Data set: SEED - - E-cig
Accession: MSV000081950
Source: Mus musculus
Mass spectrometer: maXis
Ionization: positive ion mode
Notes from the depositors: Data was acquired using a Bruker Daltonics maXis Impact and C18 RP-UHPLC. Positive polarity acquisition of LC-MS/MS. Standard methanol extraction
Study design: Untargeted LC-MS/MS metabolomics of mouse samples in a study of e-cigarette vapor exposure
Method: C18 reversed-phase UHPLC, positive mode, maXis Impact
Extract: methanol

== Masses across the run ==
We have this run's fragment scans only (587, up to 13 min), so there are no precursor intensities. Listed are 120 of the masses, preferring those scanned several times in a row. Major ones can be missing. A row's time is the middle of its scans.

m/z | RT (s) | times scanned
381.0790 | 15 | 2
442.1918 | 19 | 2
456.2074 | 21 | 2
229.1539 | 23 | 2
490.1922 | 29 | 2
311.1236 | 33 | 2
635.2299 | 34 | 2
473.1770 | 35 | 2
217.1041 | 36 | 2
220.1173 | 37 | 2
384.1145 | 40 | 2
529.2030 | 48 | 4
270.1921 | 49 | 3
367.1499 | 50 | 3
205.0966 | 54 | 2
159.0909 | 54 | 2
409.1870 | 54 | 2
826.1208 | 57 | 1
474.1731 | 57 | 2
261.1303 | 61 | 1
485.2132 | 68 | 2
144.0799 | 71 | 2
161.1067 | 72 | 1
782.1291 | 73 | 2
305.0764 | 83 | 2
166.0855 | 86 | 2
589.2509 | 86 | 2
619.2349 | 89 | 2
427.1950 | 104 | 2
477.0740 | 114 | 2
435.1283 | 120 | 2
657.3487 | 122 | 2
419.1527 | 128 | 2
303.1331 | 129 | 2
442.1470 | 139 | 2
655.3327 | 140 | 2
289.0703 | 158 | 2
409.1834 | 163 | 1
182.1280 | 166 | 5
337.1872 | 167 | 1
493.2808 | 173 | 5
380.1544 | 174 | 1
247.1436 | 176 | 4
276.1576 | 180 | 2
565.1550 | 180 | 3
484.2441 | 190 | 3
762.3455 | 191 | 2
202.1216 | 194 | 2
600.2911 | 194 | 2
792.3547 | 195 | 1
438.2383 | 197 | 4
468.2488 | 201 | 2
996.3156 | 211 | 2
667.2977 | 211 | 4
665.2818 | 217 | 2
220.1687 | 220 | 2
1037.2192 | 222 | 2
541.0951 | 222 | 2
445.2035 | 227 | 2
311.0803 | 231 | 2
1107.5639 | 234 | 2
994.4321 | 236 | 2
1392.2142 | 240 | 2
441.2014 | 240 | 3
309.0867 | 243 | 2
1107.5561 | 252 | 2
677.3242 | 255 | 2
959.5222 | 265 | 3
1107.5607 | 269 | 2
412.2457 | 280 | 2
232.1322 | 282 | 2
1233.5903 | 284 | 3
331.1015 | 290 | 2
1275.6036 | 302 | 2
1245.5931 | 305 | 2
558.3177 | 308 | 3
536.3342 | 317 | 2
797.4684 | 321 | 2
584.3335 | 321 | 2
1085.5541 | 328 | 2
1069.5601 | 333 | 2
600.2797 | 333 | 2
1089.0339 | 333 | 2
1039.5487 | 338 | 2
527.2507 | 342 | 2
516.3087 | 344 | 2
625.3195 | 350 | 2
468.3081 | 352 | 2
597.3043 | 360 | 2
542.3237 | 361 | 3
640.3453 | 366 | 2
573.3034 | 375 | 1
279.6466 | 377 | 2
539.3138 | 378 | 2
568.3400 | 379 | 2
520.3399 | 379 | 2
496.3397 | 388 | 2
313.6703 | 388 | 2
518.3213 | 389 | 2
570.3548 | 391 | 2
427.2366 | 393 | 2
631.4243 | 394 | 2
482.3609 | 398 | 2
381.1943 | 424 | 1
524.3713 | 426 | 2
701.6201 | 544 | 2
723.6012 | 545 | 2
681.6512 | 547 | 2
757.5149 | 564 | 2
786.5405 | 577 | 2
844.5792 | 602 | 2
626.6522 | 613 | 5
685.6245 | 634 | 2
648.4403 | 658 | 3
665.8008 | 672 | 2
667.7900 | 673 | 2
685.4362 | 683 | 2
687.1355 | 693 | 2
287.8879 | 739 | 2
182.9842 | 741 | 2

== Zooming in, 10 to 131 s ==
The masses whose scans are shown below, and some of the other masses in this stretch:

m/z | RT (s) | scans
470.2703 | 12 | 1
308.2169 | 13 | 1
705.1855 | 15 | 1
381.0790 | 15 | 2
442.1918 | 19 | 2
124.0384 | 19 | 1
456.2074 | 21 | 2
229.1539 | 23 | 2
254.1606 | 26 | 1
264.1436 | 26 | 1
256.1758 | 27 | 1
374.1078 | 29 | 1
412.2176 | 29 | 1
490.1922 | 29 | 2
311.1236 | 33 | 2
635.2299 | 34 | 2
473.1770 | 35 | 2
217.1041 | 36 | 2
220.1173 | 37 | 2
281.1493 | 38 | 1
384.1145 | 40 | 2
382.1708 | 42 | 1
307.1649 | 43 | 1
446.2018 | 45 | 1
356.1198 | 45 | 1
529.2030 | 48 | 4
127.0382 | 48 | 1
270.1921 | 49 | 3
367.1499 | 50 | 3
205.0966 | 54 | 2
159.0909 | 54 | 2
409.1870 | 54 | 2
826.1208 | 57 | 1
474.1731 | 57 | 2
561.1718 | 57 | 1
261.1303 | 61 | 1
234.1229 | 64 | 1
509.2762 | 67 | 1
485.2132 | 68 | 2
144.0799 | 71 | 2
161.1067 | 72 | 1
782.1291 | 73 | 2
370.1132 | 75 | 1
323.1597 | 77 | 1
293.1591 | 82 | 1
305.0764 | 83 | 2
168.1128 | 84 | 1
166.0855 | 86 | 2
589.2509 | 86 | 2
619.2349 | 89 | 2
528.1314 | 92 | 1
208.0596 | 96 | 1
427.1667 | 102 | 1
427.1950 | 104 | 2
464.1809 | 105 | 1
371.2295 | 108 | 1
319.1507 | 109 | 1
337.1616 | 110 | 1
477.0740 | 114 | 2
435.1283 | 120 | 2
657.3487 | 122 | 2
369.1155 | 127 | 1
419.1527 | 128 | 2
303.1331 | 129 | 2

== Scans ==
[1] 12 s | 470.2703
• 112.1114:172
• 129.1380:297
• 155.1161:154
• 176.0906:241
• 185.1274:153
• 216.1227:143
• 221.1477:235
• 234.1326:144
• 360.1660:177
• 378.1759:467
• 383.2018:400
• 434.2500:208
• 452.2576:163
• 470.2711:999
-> [M+H]+ of C19H39N3O10; best candidate, uncertain: O=C(CNCCCCNCCCNCC(=O)C(O)C(O)C(O)CO)C(O)C(O)C(O)CO.
Chance of each structure for C19H39N3O10 [M+H]+:
O=C(CNCCCCNCCCNCC(=O)C(O)C(O)C(O)CO)C(O)C(O)C(O)CO (50%)
not listed (50%)
Peak assignments:
m/z 112.1114 C7H14N+
m/z 129.1380 C7H17N2+
m/z 155.1161 C8H15N2O+
m/z 176.0906 C7H14NO4+
m/z 185.1274 C9H17N2O2+
m/z 216.1227 C10H18NO4+
m/z 221.1477 C9H21N2O4+
m/z 234.1326 C10H20NO5+
m/z 378.1759 C16H28NO9+
m/z 383.2018 C15H31N2O9+
m/z 434.2500 C19H36N3O8+
m/z 452.2576 C19H38N3O9+
m/z 470.2711 precursor

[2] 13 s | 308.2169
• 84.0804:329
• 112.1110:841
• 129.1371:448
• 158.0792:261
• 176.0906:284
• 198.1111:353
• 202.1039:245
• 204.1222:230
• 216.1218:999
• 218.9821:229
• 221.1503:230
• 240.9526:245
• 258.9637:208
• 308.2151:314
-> Likely formula C13H29N3O5 ([M+H]+, ion C13H30N3O5+).
Chance of each structure for C13H29N3O5 [M+H]+:
NCCCNCCCCNCC(=O)C(O)C(O)C(O)CO (in silico) (17%)
not listed (83%)
Peak assignments:
m/z 84.0804 C5H10N+
m/z 112.1110 C7H14N+
m/z 129.1371 C7H17N2+
m/z 158.0792 C7H12NO3+
m/z 176.0906 C7H14NO4+
m/z 198.1111 C10H16NO3+
m/z 204.1222 C9H18NO4+
m/z 216.1218 C10H18NO4+
m/z 221.1503 C12H19N3O+•
m/z 308.2151 precursor

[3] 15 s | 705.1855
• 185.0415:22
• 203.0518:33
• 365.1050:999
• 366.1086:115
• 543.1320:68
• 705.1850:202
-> Formula candidates: C33H37O15S+ 0.19. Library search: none.

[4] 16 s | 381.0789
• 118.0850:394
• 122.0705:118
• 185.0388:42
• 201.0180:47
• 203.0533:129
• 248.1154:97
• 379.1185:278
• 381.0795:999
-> Likely inorganic or metal-containing ion. A better scan would help confirm this.

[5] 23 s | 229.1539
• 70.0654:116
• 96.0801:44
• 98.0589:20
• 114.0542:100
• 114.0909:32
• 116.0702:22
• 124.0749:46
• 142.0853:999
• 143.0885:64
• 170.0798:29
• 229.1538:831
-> [M]+ of C11H21N2O3; best candidate, uncertain: Tmap, CC(C(=O)N1CCCC1C(=O)[O-])[N+](C)(C)C.
Chance of each structure:
Tmap, CC(C(=O)N1CCCC1C(=O)[O-])[N+](C)(C)C as [M]+ (69%)
C[N+](C)(C)CCC(=O)N1CCCC1C(=O)O as [M]+ (in silico) (3%)
not listed (28%)
Peak assignments:
m/z 70.0654 C4H8N+
m/z 96.0801 C6H10N+
m/z 114.0542 C5H8NO2+
m/z 124.0749 C7H10NO+
m/z 142.0853 C7H12NO2+
m/z 229.1538 precursor

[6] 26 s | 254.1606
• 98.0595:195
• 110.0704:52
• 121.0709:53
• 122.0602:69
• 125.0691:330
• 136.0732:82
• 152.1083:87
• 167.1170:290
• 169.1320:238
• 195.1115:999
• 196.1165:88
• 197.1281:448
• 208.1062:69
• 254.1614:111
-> [M+H]+ of C11H19N5O2; a weak lead is Verpacamide A, NC(N)=NCCCC1NC(=O)C2CCCN2C1=O or something close to it.
Peak assignments:
m/z 98.0595 C5H8NO+
m/z 110.0704 C5H8N3+
m/z 122.0602 C7H8NO+
m/z 167.1170 C9H15N2O+
m/z 169.1320 C9H17N2O+
m/z 195.1115 C10H15N2O2+
m/z 197.1281 C10H17N2O2+
m/z 208.1062 C10H14N3O2+
m/z 254.1614 precursor

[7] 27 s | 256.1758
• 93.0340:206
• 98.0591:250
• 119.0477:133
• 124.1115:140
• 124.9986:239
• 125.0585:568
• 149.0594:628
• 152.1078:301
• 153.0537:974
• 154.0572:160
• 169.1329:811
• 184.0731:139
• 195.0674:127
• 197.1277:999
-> Formula: undetermined. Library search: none.

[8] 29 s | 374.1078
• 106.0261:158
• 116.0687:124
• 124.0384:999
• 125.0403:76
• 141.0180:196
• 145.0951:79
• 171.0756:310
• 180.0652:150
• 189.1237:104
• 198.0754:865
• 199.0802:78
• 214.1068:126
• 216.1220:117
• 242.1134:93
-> Likely formula C15H19NO10 ([M+H]+, ion C15H20NO10+).
Chance of each structure for C15H19NO10 [M+H]+:
O=C(OCC(O)COC1OC(C(=O)O)C(O)C(O)C1O)c1cccnc1 (in silico) (15%)
O=C(OCC(CO)OC1OC(C(=O)O)C(O)C(O)C1O)c1cccnc1 (in silico) (6%)
not listed (79%)
Peak assignments:
m/z 124.0384 C6H6NO2+
m/z 141.0180 C6H5O4+
m/z 180.0652 C9H10NO3+
m/z 198.0754 C9H12NO4+
m/z 214.1068 C10H16NO4+

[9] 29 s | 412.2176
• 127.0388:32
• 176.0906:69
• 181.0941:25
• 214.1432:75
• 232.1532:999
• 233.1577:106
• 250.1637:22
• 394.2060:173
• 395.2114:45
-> Ion formula probably C17H34NO10+.
Peak assignments:
m/z 176.0906 C7H14NO4+
m/z 214.1432 C11H20NO3+
m/z 232.1532 C11H22NO4+
m/z 394.2060 C17H32NO9+

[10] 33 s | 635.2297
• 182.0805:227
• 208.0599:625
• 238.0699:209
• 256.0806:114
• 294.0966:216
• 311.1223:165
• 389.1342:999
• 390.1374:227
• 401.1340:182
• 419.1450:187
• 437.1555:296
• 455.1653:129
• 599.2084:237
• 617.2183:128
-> Precursor loses H2O to 617.2183, 2 H2O to 599.2084, C6H12O6 to 455.1653, C12H20O10 to 311.1223. Formula: undetermined. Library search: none.

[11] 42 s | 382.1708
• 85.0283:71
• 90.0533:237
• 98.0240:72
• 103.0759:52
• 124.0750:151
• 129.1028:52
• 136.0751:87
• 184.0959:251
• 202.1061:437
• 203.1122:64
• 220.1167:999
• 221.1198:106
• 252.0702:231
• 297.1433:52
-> [M+H]+ of C15H27NO10; a weak lead is CC(C)(COC1OC(CO)C(O)C(O)C1O)C(O)C(=O)NCCC(=O)O or something close to it.
Chance of each structure for C15H27NO10 [M+H]+:
CC(C)(COC1OC(CO)C(O)C(O)C1O)C(O)C(=O)NCCC(=O)O (24%)
not listed (76%)
Peak assignments:
m/z 85.0283 C4H5O2+
m/z 90.0533 C3H8NO2+
m/z 98.0240 C4H4NO2+
m/z 124.0750 C7H10NO+
m/z 136.0751 C8H10NO+
m/z 184.0959 C9H14NO3+
m/z 202.1061 C9H16NO4+
m/z 220.1167 C9H18NO5+
m/z 252.0702 C8H14NO8+

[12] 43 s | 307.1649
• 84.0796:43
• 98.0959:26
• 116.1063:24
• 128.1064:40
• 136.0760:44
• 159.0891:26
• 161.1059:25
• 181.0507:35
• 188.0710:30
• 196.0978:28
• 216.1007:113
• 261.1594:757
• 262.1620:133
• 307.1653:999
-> Precursor loses CH2O2 to 261.1594, C3H9NO2 to 216.1007. Formula candidates: C16H23N2O4+ 0.88. If right, neutral C16H22N2O4, [M+H]+. If C16H23N2O4+: fragment formulas: 261.1594 C15H21N2O2+, 216.1007 C13H14NO2+, 136.0760 C8H10NO+, 128.1064 C7H14NO+, 84.0796 C5H10N+. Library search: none.

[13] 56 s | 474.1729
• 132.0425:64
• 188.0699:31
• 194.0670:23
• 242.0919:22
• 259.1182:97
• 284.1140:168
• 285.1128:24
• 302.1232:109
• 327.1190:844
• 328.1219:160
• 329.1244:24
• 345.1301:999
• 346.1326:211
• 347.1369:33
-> [M+H]+ of C20H23N7O7, probably Folinic acid, Nc1nc(=O)c2c([nH]1)NCC(CNc1ccc(C(=O)NC(CCC(=O)O)C(=O)O)cc1)N2C=O.
Chance of each structure for C20H23N7O7 [M+H]+:
Folinic acid, Nc1nc(=O)c2c([nH]1)NCC(CNc1ccc(C(=O)NC(CCC(=O)O)C(=O)O)cc1)N2C=O (75%)
CN1C(=O)c2nc(N)nc(=O)n2CC1CNc1ccc(C(=O)NC(CCC(=O)O)C(=O)O)cc1 (5%)
10-Formyltetrahydrofolate, Nc1nc2c(c(=O)[nH]1)NC(CN(C=O)c1ccc(C(=O)NC(CCC(=O)O)C(=O)O)cc1)CN2 (3%)
not listed (17%)
Peak assignments:
m/z 259.1182 C13H15N4O2+

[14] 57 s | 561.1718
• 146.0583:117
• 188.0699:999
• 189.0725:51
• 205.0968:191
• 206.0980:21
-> Formula candidates: C18H35N4O12P2+ 0.10. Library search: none.

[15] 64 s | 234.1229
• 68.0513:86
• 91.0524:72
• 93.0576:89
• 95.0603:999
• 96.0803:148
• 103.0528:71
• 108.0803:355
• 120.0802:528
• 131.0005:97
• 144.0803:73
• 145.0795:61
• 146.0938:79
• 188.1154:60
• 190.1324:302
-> Ion formula probably C12H16N3O2+.
Peak assignments:
m/z 95.0603 C5H7N2+
m/z 96.0803 C6H10N+
m/z 103.0528 C8H7+
m/z 108.0803 C7H10N+
m/z 120.0802 C8H10N+
m/z 144.0803 C10H10N+
m/z 190.1324 C11H16N3+

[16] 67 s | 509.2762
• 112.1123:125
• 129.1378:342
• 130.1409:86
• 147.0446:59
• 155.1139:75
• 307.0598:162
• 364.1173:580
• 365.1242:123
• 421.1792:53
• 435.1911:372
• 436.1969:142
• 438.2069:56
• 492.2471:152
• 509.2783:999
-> Precursor loses NH3 to 492.2471. Low-mass fragments fit 129.1378 C7H17N2+, 112.1123 C7H14N+. Formula candidates: C31H38N2NaO3+ 0.13. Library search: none.

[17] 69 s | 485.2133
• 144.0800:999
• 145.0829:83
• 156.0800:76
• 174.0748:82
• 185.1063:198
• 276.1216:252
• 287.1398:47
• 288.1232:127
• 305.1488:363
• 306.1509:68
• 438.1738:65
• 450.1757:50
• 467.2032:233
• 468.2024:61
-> Precursor loses C6H12O6 to 305.1488. Low-mass fragments fit 156.0800 C11H10N+, 144.0800 C10H10N+. Formula: undetermined. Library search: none.

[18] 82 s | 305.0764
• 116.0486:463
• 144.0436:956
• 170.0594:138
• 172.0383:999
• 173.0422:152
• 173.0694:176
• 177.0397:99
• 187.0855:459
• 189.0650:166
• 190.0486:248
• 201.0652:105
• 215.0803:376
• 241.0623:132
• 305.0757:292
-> [M+H]+ of C14H12N2O6; a weak lead is 2-(2-oxo-1,2-dihydroquinoline-4-carboxamido)succinic acid, O=C(O)CC(NC(=O)c1cc(O)nc2ccccc12)C(=O)O or something close to it.
Chance of each structure for C14H12N2O6 [M+H]+:
2-(2-oxo-1,2-dihydroquinoline-4-carboxamido)succinic acid, O=C(O)CC(NC(=O)c1cc(O)nc2ccccc12)C(=O)O (30%)
not listed (70%)
Peak assignments:
m/z 116.0486 C8H6N+
m/z 144.0436 C9H6NO+
m/z 170.0594 C11H8NO+
m/z 172.0383 C10H6NO2+
m/z 173.0694 C10H9N2O+
m/z 187.0855 C11H11N2O+
m/z 189.0650 C10H9N2O2+
m/z 190.0486 C10H8NO3+
m/z 201.0652 C11H9N2O2+
m/z 215.0803 C12H11N2O2+
m/z 305.0757 precursor

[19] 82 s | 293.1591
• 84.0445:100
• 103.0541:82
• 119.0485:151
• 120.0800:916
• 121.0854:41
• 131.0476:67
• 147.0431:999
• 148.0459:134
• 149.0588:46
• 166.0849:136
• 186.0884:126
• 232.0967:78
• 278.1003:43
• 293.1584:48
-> Likely formula C14H20N4O3 ([M+H]+, ion C14H21N4O3+).
Chance of each structure for C14H20N4O3 [M+H]+:
N=C(N)NCC(O)CCNC(=O)C=Cc1ccc(O)cc1 (44%)
NC(N)=NCCC(O)CNC(=O)C=Cc1ccc(O)cc1 (9%)
not listed (47%)
Peak assignments:
m/z 84.0445 C4H6NO+
m/z 103.0541 C8H7+
m/z 119.0485 C8H7O+
m/z 120.0800 C8H10N+
m/z 131.0476 C9H7O+
m/z 147.0431 C9H7O2+
m/z 149.0588 C9H9O2+
m/z 166.0849 C9H12NO2+
m/z 186.0884 C10H10N4+•
m/z 232.0967 C13H14NO3+
m/z 293.1584 precursor

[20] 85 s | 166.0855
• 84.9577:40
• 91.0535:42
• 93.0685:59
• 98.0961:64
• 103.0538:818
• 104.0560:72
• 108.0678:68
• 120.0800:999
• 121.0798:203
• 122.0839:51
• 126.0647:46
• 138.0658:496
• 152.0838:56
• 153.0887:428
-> [M+H]+ of C9H11NO2, probably Phenylalanine, NC(Cc1ccccc1)C(=O)O.
Chance of each structure for C9H11NO2 [M+H]+:
Phenylalanine, NC(Cc1ccccc1)C(=O)O (71%)
not listed (29%)
Peak assignments:
m/z 91.0535 C7H7+ benzyl/tropylium
m/z 93.0685 C7H9+ (*Cc1ccccc1)
m/z 103.0538 C8H7+
m/z 120.0800 C8H10N+ phenylalanine immonium
m/z 138.0658 C8H10O2+•

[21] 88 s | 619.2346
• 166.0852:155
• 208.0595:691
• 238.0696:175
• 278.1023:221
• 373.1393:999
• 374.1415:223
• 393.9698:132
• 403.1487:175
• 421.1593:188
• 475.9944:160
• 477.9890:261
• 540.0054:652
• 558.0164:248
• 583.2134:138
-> Precursor loses 2 H2O to 583.2134. Formula: undetermined. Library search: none.

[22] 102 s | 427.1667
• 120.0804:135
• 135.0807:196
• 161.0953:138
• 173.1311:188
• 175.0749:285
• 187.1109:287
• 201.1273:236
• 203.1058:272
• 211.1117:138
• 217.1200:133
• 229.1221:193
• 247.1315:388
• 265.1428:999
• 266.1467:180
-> Low-mass fragments fit 173.1311 C13H17+, 135.0807 C9H11O+, 120.0804 C8H10N+. Formula: undetermined. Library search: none.

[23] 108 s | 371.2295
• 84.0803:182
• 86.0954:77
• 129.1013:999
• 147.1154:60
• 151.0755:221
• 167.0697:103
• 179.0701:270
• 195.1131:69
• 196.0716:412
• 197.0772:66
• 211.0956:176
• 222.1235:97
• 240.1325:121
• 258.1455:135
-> Ion formula probably C17H31N4O5+. This spectrum alone may not be enough to confirm it.
Peak assignments:
m/z 84.0803 C5H10N+
m/z 86.0954 C5H12N+
m/z 129.1013 C6H13N2O+
m/z 147.1154 C11H15+
m/z 151.0755 C9H11O2+
m/z 167.0697 C9H11O3+
m/z 179.0701 C10H11O3+
m/z 211.0956 C11H15O4+
m/z 240.1325 C11H18N3O3+

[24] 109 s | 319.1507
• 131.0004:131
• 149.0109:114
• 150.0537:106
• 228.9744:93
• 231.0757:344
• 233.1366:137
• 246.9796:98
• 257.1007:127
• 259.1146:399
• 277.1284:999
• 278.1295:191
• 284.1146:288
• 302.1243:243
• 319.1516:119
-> Ion formula probably C14H19N6O3+. A better scan would help confirm this.
Peak assignments:
m/z 150.0537 C8H8NO2+
m/z 231.0757 C12H11N2O3+
m/z 257.1007 C13H13N4O2+
m/z 277.1284 C13H17N4O3+
m/z 302.1243 C14H16N5O3+
m/z 319.1516 precursor

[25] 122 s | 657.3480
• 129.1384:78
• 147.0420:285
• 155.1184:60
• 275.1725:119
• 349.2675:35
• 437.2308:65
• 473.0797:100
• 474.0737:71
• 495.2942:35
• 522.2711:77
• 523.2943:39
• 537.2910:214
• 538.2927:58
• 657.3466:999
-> Precursor loses C6H10O5 to 495.2942. Low-mass fragments fit 129.1384 C7H17N2+. Formula: undetermined. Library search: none.

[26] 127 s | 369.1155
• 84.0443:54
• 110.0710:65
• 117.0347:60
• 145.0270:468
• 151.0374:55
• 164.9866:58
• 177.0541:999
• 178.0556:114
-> Likely 4-Feruloylquinic acid, COc1cc(C=CC(=O)OC2C(O)CC(O)(C(=O)O)CC2O)ccc1O or a close isomer (C17H20O9, [M+H]+).
Peak assignments:
m/z 145.0270 C9H5O2+
m/z 151.0374 C8H7O3+
m/z 177.0541 C10H9O3+

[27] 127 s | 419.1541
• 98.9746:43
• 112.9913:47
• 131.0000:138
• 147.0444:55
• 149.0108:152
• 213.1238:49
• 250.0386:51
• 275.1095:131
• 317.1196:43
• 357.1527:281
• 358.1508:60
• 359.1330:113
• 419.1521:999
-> Precursor loses C2H4O2 to 359.1330. Formula candidates: C20H26F2KN2O3+ 0.58. If right, neutral C20H26F2N2O3, [M+K]+. If C20H26F2KN2O3+: fragments: 359.1330 C18H22F2KN2O+, 357.1527 C19H24F2KN2+, 317.1196 C16H20F2KN2+, 213.1238 C10H22KO2+, 147.0444 C6H8FO3+. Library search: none.

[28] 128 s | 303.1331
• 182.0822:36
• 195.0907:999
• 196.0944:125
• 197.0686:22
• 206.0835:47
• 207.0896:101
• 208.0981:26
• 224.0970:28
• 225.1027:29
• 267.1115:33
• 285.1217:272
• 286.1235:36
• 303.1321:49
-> [M+H]+ of C16H18N2O4; best candidate, uncertain: Aspergillspin B, OCC(O)C(O)CC(O)c1nccc2c1[nH]c1ccccc12.
Chance of each structure for C16H18N2O4 [M+H]+:
Aspergillspin B, OCC(O)C(O)CC(O)c1nccc2c1[nH]c1ccccc12 (63%)
not listed (37%)
Peak assignments:
m/z 195.0907 C13H11N2+
m/z 207.0896 C14H11N2+
m/z 285.1217 C16H17N2O3+
m/z 303.1321 precursor

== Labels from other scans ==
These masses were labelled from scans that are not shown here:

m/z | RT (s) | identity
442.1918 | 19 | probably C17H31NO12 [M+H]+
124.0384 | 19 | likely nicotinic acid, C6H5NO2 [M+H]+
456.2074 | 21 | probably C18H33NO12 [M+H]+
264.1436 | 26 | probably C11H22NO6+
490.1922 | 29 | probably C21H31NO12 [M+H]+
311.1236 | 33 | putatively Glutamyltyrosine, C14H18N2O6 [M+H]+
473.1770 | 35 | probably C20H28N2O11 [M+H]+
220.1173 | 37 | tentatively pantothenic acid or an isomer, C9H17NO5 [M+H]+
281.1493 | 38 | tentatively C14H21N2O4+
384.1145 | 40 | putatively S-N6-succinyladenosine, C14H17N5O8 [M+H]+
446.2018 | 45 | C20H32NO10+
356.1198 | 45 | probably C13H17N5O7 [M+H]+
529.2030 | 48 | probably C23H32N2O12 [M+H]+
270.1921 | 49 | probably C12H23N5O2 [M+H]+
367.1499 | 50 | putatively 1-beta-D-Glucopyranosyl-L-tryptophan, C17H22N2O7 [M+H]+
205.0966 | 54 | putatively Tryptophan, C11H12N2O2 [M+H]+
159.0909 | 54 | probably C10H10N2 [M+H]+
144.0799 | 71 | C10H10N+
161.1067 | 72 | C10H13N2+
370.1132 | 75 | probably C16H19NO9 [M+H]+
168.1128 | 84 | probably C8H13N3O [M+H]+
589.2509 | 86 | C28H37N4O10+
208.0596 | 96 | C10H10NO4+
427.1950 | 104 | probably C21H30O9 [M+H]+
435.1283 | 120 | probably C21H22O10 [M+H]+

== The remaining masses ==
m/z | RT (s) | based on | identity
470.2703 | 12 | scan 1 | tentatively O=C(CNCCCCNCCCNCC(=O)C(O)C(O)C(O)CO)C(O)C(O)C(O)CO, C19H39N3O10 [M+H]+
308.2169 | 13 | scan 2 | probably C13H29N3O5 [M+H]+
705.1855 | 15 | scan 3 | unknown
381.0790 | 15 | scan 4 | probably an inorganic or metal-containing ion
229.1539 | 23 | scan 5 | tentatively Tmap, C11H21N2O3 [M]+
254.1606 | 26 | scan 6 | tentatively Verpacamide A or an isomer, C11H19N5O2 [M+H]+
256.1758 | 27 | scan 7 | unknown
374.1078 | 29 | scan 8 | probably C15H19NO10 [M+H]+
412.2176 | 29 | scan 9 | tentatively C17H34NO10+
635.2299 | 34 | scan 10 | unknown
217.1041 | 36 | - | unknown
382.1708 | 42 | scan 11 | tentatively CC(C)(COC1OC(CO)C(O)C(O)C1O)C(O)C(=O)NCCC(=O)O or an isomer, C15H27NO10 [M+H]+
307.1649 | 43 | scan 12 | unknown
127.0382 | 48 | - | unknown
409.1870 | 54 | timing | probably [2M+H]+ of the molecule that gives 205.0966 (putatively Tryptophan)
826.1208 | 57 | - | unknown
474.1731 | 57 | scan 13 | likely Folinic acid, C20H23N7O7 [M+H]+
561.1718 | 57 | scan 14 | unknown
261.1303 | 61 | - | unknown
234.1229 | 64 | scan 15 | tentatively C12H16N3O2+
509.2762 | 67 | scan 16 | unknown
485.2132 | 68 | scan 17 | unknown
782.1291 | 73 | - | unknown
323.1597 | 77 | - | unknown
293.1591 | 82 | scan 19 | probably C14H20N4O3 [M+H]+
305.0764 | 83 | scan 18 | tentatively 2-(2-oxo-1,2-dihydroquinoline-4-carboxamido)succinic acid or an isomer, C14H12N2O6 [M+H]+
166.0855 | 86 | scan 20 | likely Phenylalanine, C9H11NO2 [M+H]+
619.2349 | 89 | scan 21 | unknown
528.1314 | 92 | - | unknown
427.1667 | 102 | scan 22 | unknown
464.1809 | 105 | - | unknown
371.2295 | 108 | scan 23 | tentatively C17H31N4O5+
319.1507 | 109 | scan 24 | tentatively C14H19N6O3+
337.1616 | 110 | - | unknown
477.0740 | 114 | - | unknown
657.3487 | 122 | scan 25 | unknown
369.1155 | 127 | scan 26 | likely 4-Feruloylquinic acid or an isomer, C17H20O9 [M+H]+
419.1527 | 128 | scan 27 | unknown
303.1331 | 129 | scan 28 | tentatively Aspergillspin B, C16H18N2O4 [M+H]+

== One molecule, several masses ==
- At 54 s, 2 masses probably come from one molecule, putatively Tryptophan (C11H12N2O2): 205.0966 [M+H]+ and 409.1870 [2M+H]+.